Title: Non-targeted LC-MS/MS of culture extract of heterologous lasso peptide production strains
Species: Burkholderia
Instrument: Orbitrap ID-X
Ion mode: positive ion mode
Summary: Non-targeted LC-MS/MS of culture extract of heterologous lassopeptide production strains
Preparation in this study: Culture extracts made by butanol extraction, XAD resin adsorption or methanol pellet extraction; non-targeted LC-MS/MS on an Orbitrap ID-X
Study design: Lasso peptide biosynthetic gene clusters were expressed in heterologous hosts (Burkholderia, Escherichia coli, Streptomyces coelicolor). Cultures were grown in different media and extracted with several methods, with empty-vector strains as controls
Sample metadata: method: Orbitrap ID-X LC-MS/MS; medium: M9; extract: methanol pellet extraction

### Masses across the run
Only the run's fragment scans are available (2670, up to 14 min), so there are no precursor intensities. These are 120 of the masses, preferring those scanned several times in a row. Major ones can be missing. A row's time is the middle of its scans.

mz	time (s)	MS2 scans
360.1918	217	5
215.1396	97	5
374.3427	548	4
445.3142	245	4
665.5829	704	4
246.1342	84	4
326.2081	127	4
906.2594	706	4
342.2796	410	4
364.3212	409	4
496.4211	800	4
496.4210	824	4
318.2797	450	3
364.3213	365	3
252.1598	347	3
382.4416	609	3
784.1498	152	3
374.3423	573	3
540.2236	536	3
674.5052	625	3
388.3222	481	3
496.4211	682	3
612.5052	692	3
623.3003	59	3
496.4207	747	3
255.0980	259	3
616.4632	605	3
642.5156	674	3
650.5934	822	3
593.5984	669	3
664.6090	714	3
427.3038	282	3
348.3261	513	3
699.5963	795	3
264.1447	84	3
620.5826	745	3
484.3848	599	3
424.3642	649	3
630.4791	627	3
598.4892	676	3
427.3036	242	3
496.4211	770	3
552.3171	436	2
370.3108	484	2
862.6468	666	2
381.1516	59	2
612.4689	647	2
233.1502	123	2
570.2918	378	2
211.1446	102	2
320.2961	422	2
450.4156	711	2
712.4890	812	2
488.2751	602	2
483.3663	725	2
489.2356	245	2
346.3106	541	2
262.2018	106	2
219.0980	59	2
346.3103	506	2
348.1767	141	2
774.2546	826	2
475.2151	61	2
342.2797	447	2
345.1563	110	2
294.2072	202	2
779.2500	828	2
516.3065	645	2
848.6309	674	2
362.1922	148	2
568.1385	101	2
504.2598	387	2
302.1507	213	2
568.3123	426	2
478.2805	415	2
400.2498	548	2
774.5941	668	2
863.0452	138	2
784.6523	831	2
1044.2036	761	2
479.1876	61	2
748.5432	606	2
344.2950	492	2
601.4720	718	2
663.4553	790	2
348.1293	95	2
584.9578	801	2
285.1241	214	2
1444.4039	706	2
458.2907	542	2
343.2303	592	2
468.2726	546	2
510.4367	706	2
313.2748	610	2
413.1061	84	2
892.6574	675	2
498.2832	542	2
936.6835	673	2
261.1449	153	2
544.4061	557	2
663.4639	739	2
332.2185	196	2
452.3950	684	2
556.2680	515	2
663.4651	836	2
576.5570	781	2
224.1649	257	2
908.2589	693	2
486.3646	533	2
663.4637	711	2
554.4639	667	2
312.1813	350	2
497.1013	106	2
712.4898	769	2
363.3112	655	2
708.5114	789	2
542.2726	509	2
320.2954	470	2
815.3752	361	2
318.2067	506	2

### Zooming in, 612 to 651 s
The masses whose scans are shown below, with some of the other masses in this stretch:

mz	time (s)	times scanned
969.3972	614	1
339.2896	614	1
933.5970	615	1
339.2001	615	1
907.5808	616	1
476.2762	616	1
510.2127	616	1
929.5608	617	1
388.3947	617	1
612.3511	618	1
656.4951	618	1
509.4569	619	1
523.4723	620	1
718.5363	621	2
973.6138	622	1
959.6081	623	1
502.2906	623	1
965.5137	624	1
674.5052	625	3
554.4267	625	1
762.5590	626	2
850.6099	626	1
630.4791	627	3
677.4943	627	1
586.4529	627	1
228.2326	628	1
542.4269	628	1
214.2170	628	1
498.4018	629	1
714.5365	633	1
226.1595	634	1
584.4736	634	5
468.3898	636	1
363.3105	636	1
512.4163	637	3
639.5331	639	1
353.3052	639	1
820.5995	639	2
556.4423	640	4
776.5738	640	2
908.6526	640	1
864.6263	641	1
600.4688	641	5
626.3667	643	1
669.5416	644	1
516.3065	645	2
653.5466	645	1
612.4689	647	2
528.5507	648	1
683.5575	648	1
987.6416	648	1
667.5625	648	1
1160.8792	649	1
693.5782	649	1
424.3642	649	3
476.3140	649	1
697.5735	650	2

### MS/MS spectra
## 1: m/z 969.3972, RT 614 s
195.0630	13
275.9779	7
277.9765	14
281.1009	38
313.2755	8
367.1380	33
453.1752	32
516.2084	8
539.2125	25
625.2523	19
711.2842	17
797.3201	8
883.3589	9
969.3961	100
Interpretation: Likely formula C44H66O22 ([M+Na]+, ion C44H66NaO22+).
Chance of each structure for C44H66O22 [M+Na]+:
- CC1CC(=O)OC(C)CC(=O)OC(C)CC(=O)OC(C)CC(=O)OC(C)CC(=O)OC(C)CC(=O)OC(C)CC(=O)OC(C)CC(=O)OC(C)CC(=O)OC(C)CC(=O)OC(C)CC(=O)O1 (in silico), p=18%
- something else, p=82%
Fragment ions:
- 195.0630: C8H12NaO4+
- 281.1009: C14H17O6+
- 367.1380: C18H23O8+
- 453.1752: C22H29O10+
- 516.2084: C38H28O2+•
- 539.2125: C26H35O12+
- 625.2523: C23H45O19+
- 969.3961: precursor

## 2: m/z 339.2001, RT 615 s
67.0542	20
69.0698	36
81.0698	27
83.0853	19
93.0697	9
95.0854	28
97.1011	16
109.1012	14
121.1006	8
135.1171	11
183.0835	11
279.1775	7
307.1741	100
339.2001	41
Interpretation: Mass differences fit CH4O to 307.1741. By mass alone: 135.1171 C10H15+, 121.1006 C9H13+, 109.1012 C8H13+, 97.1011 C7H13+, 95.0854 C7H11+, 93.0697 C7H9+, 83.0853 C6H11+, 81.0698 C6H9+, 69.0698 C5H9+, 67.0542 C5H7+. Formula: undetermined. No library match.

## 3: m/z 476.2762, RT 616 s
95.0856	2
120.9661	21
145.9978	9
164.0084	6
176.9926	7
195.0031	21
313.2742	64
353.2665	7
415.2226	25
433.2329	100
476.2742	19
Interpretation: LPE 16:0, C21H44NO7P, [M+Na]+ (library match).
Fragment ions:
- 145.9978: C2H6NNaO3P+
- 164.0084: C2H8NNaO4P+
- 176.9926: C3H7NaO5P+
- 195.0031: C3H9NaO6P+
- 313.2742: C19H37O3+
- 353.2665: C19H38NaO4+
- 415.2226: C19H37NaO6P+ (loss of C2H7NO)
- 433.2329: C19H39NaO7P+ (loss of C2H5N)
- 476.2742: precursor

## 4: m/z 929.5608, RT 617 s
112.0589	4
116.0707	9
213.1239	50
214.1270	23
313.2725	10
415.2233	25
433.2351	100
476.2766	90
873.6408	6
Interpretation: Appears at about the same time as scan 3, and the two masses fit one molecule, C21H44NO7P, as [M+Na]+ there and [2M+Na]+ here. So this ion is probably C42H88N2NaO14P2+.
Fragment ions:
- 116.0707: C5H10NO2+
- 313.2725: C19H37O3+

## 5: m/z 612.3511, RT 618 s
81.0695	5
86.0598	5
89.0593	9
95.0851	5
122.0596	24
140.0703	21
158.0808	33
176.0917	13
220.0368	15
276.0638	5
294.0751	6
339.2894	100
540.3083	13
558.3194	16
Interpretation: Mass differences fit 3 H2O to 558.3194. Ranked ion formulas (unconfirmed): C28H55NO11P+, score 0.62; C33H51NNaO8+, score 0.17. If right, neutral C28H54NO11P, [M+H]+. Under C28H55NO11P+: peaks explained: 558.3194 C28H49NO8P+, 540.3083 C28H47NO7P+, 339.2894 C21H39O3+, 276.0638 C10H15NO6P+, 220.0368 C7H11NO5P+, 176.0917 C7H14NO4+, 158.0808 C7H12NO3+, 140.0703 C7H10NO2+, 122.0596 C7H8NO+, 95.0851 C7H11+, 89.0593 C4H9O2+, 86.0598 C4H8NO+, 81.0695 C6H9+. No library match.

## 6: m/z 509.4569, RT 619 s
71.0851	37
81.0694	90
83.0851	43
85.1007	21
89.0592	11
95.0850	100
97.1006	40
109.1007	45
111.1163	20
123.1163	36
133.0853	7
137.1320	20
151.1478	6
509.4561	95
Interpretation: Best ion formula, uncertain: C32H61O4+.
Fragment ions:
- 71.0851: C5H11+
- 81.0694: C6H9+
- 83.0851: C6H11+
- 85.1007: C6H13+
- 95.0850: C7H11+
- 97.1006: C7H13+
- 109.1007: C8H13+
- 111.1163: C8H15+
- 123.1163: C9H15+
- 137.1320: C10H17+
- 151.1478: C11H19+
- 509.4561: precursor

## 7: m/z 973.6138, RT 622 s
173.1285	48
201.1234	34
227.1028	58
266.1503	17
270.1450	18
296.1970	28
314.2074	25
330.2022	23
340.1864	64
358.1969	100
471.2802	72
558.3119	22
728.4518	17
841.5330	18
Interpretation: By mass alone: 173.1285 C8H17N2O2+. Formula: undetermined. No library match.

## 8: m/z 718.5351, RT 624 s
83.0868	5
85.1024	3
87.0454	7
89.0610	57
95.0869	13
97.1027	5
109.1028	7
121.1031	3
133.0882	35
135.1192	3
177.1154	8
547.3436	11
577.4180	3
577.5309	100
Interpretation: Best ion formula, uncertain: C35H76NO13+. This scan alone may not settle the call.

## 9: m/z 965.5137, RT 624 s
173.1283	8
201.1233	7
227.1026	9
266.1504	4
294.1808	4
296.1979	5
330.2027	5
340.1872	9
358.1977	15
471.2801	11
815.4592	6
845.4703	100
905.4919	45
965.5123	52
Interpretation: Mass differences fit C2H4O2 to 905.4919. By mass alone: 173.1283 C8H17N2O2+. Formula: undetermined. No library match.

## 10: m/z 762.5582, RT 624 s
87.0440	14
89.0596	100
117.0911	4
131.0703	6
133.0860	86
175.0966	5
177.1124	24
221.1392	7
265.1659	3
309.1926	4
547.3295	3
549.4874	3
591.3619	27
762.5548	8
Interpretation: Best ion formula, uncertain: C37H80NO14+. Likely class: Organooxygen compounds.
Chance of each structure for C37H76O14 [M+NH4]+:
- CCCCCCCCCCCOCCOCCOCCOCCOCCOCCOCCOCCOCCOCCOCCOCCOCCO, p=49%
- something else, p=51%
Fragment ions:
- 87.0440: C4H7O2+
- 89.0596: C4H9O2+
- 131.0703: C6H11O3+
- 133.0860: C6H13O3+
- 175.0966: C8H15O4+
- 177.1124: C8H17O4+
- 221.1392: C10H21O5+
- 762.5548: precursor

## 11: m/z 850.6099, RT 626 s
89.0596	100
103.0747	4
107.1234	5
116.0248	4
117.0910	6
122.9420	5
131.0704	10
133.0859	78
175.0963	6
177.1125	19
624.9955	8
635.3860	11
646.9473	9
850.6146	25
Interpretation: Best ion formula, uncertain: C41H88NO16+.
Chance of each structure for C41H84O16 [M+NH4]+:
- CCCCCCCCCCCOCCOCCOCCOCCOCCOCCOCCOCCOCCOCCOCCOCCOCCOCCOCCO, p=48%
- something else, p=52%
Fragment ions:
- 89.0596: C4H9O2+
- 103.0747: C5H11O2+
- 117.0910: C6H13O2+
- 131.0704: C6H11O3+
- 133.0859: C6H13O3+
- 175.0963: C8H15O4+
- 177.1125: C8H17O4+
- 635.3860: C28H59O15+
- 850.6146: precursor

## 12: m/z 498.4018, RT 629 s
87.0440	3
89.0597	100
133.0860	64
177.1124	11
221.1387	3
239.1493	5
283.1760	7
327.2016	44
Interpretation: Tentatively CCCCCCCCCCCOCCOCCOCCOCCOCCOCCOCCO or a related isomer (C25H52O8, [M+NH4]+). Likely class: Organooxygen compounds.
Fragment ions:
- 89.0597: C4H9O2+
- 133.0860: C6H13O3+
- 177.1124: C8H17O4+
- 239.1493: C10H23O6+
- 283.1760: C12H27O7+
- 327.2016: C14H31O8+

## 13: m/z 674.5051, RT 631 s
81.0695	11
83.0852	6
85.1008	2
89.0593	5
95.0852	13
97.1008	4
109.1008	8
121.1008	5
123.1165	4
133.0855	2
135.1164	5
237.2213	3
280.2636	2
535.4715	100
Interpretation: Best ion formula, uncertain: C33H72NO12+. This scan alone may not settle the call. Much of the strong signal is not assigned to this ion.

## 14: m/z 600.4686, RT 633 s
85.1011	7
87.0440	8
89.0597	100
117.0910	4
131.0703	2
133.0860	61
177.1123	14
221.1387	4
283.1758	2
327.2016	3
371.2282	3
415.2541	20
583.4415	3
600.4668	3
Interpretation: Likely Polidocanol, CCCCCCCCCCCCOCCOCCOCCOCCOCCOCCOCCOCCOCCO or a close isomer (C30H62O10, [M+NH4]+). Likely class: Organooxygen compounds.
Fragment ions:
- 85.1011: C6H13+
- 87.0440: C4H7O2+
- 89.0597: C4H9O2+
- 117.0910: C6H13O2+
- 133.0860: C6H13O3+
- 177.1123: C8H17O4+
- 221.1387: C10H21O5+
- 415.2541: C18H39O10+
- 600.4668: precursor

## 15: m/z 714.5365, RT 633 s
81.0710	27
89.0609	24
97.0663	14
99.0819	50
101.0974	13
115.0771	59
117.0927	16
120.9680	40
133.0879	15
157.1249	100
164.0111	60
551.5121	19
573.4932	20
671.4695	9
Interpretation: Best ion formula, uncertain: C36H76NO12+. Another ion of the same compound would help confirm this.

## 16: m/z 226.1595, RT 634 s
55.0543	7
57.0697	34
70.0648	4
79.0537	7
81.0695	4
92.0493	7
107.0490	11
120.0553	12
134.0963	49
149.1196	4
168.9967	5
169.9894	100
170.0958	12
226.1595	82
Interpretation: Composition C16H20N+; not identified further.

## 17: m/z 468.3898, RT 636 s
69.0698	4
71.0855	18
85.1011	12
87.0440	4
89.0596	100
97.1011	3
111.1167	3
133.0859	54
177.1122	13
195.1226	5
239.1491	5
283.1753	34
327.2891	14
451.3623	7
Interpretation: Likely formula C24H50O7 ([M+NH4]+, ion C24H54NO7+).
Chance of each structure for C24H50O7 [M+NH4]+:
- Hexaethylene glycol monododecyl ether, CCCCCCCCCCCCOCCOCCOCCOCCOCCOCCO, p=56%
- something else, p=44%
Fragment ions:
- 69.0698: C5H9+
- 71.0855: C5H11+
- 85.1011: C6H13+
- 195.1226: C8H19O5+
- 239.1491: C10H23O6+
- 283.1753: C12H27O7+
- 451.3623: C24H51O7+ (loss of NH3)

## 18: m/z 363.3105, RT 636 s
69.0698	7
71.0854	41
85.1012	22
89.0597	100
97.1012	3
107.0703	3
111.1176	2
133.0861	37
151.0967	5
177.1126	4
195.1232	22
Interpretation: Likely 3,6,9,12-Tetraoxatetracosan-1-ol, CCCCCCCCCCCCOCCOCCOCCOCCO or a close isomer (C20H42O5, [M+H]+). Likely class: Organooxygen compounds.
Fragment ions:
- 69.0698: C5H9+
- 71.0854: C5H11+
- 85.1012: C6H13+
- 151.0967: C6H15O4+
- 195.1232: C8H19O5+

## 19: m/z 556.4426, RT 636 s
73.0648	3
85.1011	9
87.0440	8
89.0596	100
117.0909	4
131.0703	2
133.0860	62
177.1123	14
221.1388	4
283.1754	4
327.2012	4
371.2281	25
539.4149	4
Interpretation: Likely Octaethylene glycol monododecyl ether, CCCCCCCCCCCCOCCOCCOCCOCCOCCOCCOCCOCCO or a close isomer (C28H58O9, [M+NH4]+).
Fragment ions:
- 85.1011: C6H13+
- 87.0440: C4H7O2+
- 89.0596: C4H9O2+
- 117.0909: C6H13O2+
- 133.0860: C6H13O3+
- 177.1123: C8H17O4+
- 371.2281: C16H35O9+

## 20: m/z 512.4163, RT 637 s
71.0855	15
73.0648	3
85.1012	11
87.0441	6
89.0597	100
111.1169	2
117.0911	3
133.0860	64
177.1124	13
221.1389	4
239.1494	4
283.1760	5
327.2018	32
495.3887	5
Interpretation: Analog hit: Polidocanol | CCCCCCCCCCCCOCCOCCOCCOCCOCCOCCOCCOCCOCCO | [M+NH4]+ | delta -88.0524 | -C4H8O2. Formula C26H54O8, [M+NH4]+. The link is tentative.
Fragment ions:
- 71.0855: C5H11+
- 73.0648: C4H9O+
- 85.1012: C6H13+
- 87.0441: C4H7O2+
- 89.0597: C4H9O2+
- 111.1169: C8H15+
- 117.0911: C6H13O2+
- 133.0860: C6H13O3+
- 177.1124: C8H17O4+
- 221.1389: C10H21O5+
- 239.1494: C10H23O6+
- 283.1760: C12H27O7+
- 327.2018: C14H31O8+
- 495.3887: C26H55O8+ (loss of NH3)

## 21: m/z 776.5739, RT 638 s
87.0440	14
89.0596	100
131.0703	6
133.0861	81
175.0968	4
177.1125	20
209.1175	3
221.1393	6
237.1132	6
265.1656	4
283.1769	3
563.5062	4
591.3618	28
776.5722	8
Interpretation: Best ion formula, uncertain: C38H82NO14+. Likely class: Organooxygen compounds.
Chance of each structure for C38H78O14 [M+NH4]+:
- CCCCCCCCCCCCOCCOCCOCCOCCOCCOCCOCCOCCOCCOCCOCCOCCOCCO, p=42%
- something else, p=58%
Fragment ions:
- 87.0440: C4H7O2+
- 89.0596: C4H9O2+
- 131.0703: C6H11O3+
- 133.0861: C6H13O3+
- 175.0968: C8H15O4+
- 177.1125: C8H17O4+
- 776.5722: precursor

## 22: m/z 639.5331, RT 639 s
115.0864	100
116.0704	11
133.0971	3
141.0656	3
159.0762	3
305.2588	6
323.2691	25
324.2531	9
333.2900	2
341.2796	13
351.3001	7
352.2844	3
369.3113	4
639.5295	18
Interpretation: Likely formula C37H70N2O6 ([M+H]+, ion C37H71N2O6+). Likely class: Carboxylic acids and derivatives.
Fragment ions:
- 115.0864: C5H11N2O+
- 116.0704: C5H10NO2+
- 305.2588: C19H33N2O+
- 323.2691: C19H35N2O2+
- 324.2531: C19H34NO3+
- 341.2796: C19H37N2O3+
- 351.3001: C21H39N2O2+
- 639.5295: precursor

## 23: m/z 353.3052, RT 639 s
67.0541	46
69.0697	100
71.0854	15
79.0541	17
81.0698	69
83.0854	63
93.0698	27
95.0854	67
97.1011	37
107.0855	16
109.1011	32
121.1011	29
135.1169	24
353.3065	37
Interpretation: Composition C22H41O3+; not identified further. Likely class: Glycerolipids.
Fragment ions:
- 67.0541: C5H7+
- 69.0697: C5H9+
- 71.0854: C5H11+
- 79.0541: C6H7+
- 81.0698: C6H9+
- 83.0854: C6H11+
- 93.0698: C7H9+
- 95.0854: C7H11+
- 97.1011: C7H13+
- 107.0855: C8H11+
- 109.1011: C8H13+
- 121.1011: C9H13+
- 135.1169: C10H15+
- 353.3065: precursor

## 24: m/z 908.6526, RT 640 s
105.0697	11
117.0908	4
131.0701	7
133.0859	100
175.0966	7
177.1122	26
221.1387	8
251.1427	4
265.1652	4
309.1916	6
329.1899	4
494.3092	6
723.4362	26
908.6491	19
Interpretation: Best ion formula, uncertain: C44H94NO17+.
Chance of each structure for C44H90O17 [M+NH4]+:
- CCCCCCCCCCCCOCCOCCOCCOCCOCCOCCOCCOCCOCCOCCOCCOCCOCCOCCOCCOCCO, p=49%
- something else, p=51%
Fragment ions:
- 105.0697: C8H9+
- 117.0908: C6H13O2+
- 131.0701: C6H11O3+
- 133.0859: C6H13O3+
- 175.0966: C8H15O4+
- 177.1122: C8H17O4+
- 221.1387: C10H21O5+
- 265.1652: C12H25O6+
- 309.1916: C14H29O7+
- 329.1899: C24H25O+
- 494.3092: C27H44NO7+
- 723.4362: C32H67O17+
- 908.6491: precursor

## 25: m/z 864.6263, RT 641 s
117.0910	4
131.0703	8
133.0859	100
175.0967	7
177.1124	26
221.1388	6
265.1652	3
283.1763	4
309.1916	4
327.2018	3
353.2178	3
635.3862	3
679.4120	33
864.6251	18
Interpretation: Likely formula C42H86O16 ([M+NH4]+, ion C42H90NO16+).
Chance of each structure for C42H86O16 [M+NH4]+:
- CCCCCCCCCCCCOCCOCCOCCOCCOCCOCCOCCOCCOCCOCCOCCOCCOCCOCCOCCO, p=50%
- something else, p=50%
Fragment ions:
- 131.0703: C6H11O3+
- 133.0859: C6H13O3+
- 175.0967: C8H15O4+
- 177.1124: C8H17O4+
- 221.1388: C10H21O5+
- 679.4120: C30H63O16+
- 864.6251: precursor

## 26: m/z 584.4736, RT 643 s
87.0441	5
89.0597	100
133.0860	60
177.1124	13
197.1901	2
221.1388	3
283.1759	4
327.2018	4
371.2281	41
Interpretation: Tentatively CCCCCCCCCCCCCCOCCOCCOCCOCCOCCOCCOCCOCCO or a related isomer (C30H62O9, [M+NH4]+). Likely class: Organooxygen compounds.
Fragment ions:
- 87.0441: C4H7O2+
- 89.0597: C4H9O2+
- 133.0860: C6H13O3+
- 177.1124: C8H17O4+
- 371.2281: C16H35O9+

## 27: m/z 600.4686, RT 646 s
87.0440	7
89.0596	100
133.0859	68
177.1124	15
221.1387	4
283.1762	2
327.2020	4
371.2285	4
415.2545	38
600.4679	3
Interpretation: Likely Polidocanol, CCCCCCCCCCCCOCCOCCOCCOCCOCCOCCOCCOCCOCCO or a close isomer (C30H62O10, [M+NH4]+).
Fragment ions:
- 87.0440: C4H7O2+
- 89.0596: C4H9O2+
- 133.0859: C6H13O3+
- 177.1124: C8H17O4+
- 415.2545: C18H39O10+
- 600.4679: precursor

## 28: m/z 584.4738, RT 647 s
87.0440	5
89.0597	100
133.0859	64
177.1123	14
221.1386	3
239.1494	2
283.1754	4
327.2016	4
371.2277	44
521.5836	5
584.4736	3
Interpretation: Tentatively CCCCCCCCCCCCCCOCCOCCOCCOCCOCCOCCOCCOCCO or a related isomer (C30H62O9, [M+NH4]+). Likely class: Organooxygen compounds.
Fragment ions:
- 87.0440: C4H7O2+
- 89.0597: C4H9O2+
- 133.0859: C6H13O3+
- 177.1123: C8H17O4+
- 283.1754: C12H27O7+
- 327.2016: C14H31O8+
- 371.2277: C16H35O9+
- 584.4736: precursor

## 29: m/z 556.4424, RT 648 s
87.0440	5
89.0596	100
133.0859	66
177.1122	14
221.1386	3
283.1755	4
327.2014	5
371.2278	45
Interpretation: Likely Octaethylene glycol monododecyl ether, CCCCCCCCCCCCOCCOCCOCCOCCOCCOCCOCCOCCO or a close isomer (C28H58O9, [M+NH4]+).
Fragment ions:
- 87.0440: C4H7O2+
- 89.0596: C4H9O2+
- 133.0859: C6H13O3+
- 177.1122: C8H17O4+
- 283.1755: C12H27O7+
- 327.2014: C14H31O8+
- 371.2278: C16H35O9+

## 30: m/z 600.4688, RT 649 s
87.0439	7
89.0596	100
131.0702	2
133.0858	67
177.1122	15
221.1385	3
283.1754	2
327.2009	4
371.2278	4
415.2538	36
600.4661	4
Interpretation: Likely Polidocanol, CCCCCCCCCCCCOCCOCCOCCOCCOCCOCCOCCOCCOCCO or a close isomer (C30H62O10, [M+NH4]+). Likely class: Organooxygen compounds.
Fragment ions:
- 87.0439: C4H7O2+
- 89.0596: C4H9O2+
- 133.0858: C6H13O3+
- 177.1122: C8H17O4+
- 327.2009: C14H31O8+
- 415.2538: C18H39O10+
- 600.4661: precursor

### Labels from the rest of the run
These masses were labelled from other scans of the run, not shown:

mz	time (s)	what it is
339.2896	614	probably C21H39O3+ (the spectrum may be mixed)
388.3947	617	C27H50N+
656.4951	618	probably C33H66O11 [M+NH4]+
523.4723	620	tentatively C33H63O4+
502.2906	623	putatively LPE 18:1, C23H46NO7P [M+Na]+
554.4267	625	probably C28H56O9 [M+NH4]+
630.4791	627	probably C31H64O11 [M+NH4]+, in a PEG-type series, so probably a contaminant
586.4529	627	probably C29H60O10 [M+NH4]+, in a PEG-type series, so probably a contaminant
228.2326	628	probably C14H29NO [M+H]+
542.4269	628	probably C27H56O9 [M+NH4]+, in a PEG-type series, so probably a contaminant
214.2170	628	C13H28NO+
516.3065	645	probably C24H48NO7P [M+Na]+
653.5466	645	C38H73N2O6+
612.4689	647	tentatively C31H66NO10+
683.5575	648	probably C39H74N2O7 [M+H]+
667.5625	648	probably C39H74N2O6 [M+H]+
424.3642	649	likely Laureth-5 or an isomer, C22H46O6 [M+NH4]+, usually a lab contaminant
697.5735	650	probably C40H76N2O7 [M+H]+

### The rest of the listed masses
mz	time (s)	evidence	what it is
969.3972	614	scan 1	probably C44H66O22 [M+Na]+
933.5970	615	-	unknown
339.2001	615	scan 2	unknown
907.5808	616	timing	probably [2M+H]+ of the molecule that gives 476.2762 (putatively LPE 16:0)
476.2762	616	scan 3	putatively LPE 16:0, C21H44NO7P [M+Na]+
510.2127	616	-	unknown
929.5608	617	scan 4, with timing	probably [2M+Na]+ of the molecule that gives 476.2762 (putatively LPE 16:0)
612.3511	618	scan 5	unknown
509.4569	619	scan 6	tentatively C32H61O4+
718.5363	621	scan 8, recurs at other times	tentatively C35H76NO13+ (perhaps background, or a peak's tail)
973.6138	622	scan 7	unknown
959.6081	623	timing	probably [2M+H]+ of the molecule that gives 502.2906 (putatively LPE 18:1)
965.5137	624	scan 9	unknown
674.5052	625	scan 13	tentatively C33H72NO12+ (the spectrum may be mixed), in a PEG-type series, so probably a contaminant
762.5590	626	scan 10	tentatively C37H80NO14+
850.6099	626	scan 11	tentatively C41H88NO16+
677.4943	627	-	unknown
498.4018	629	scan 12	tentatively CCCCCCCCCCCOCCOCCOCCOCCOCCOCCOCCO or an isomer, C25H52O8 [M+NH4]+, usually a lab contaminant
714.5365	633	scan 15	tentatively C36H76NO12+
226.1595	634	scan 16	probably C16H20N+
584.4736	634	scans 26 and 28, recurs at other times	tentatively CCCCCCCCCCCCCCOCCOCCOCCOCCOCCOCCOCCOCCO or an isomer, C30H62O9 [M+NH4]+, usually a lab contaminant (perhaps background, or a peak's tail)
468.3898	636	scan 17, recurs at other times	probably C24H50O7 [M+NH4]+ (perhaps background, or a peak's tail)
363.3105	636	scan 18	likely 3,6,9,12-Tetraoxatetracosan-1-ol or an isomer, C20H42O5 [M+H]+, usually a lab contaminant
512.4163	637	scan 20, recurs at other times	probably C26H54O8 [M+NH4]+ (perhaps background, or a peak's tail)
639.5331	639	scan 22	probably C37H70N2O6 [M+H]+
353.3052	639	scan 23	C22H41O3+
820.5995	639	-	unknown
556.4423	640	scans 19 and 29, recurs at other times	likely Octaethylene glycol monododecyl ether or an isomer, C28H58O9 [M+NH4]+, usually a lab contaminant (perhaps background, or a peak's tail)
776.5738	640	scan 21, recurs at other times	tentatively C38H82NO14+ (perhaps background, or a peak's tail)
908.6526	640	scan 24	tentatively C44H94NO17+
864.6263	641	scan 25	probably C42H86O16 [M+NH4]+
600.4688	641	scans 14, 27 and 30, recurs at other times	likely Polidocanol or an isomer, C30H62O10 [M+NH4]+, usually a lab contaminant (perhaps background, or a peak's tail)
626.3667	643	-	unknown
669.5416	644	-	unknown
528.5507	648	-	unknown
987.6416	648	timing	probably [2M+H]+ of the molecule that gives 516.3065 (C24H48NO7P)
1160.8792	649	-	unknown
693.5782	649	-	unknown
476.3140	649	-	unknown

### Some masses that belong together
- At 616 s, 3 masses probably come from one molecule, putatively LPE 16:0 (C21H44NO7P): 476.2762 [M+Na]+, 907.5808 [2M+H]+ and 929.5608 [2M+Na]+.
- At 623 s, 2 masses probably come from one molecule, putatively LPE 18:1 (C23H46NO7P): 502.2906 [M+Na]+ and 959.6081 [2M+H]+.
- At 645 s, 2 masses probably come from one molecule, C24H48NO7P: 516.3065 [M+Na]+ and 987.6416 [2M+H]+.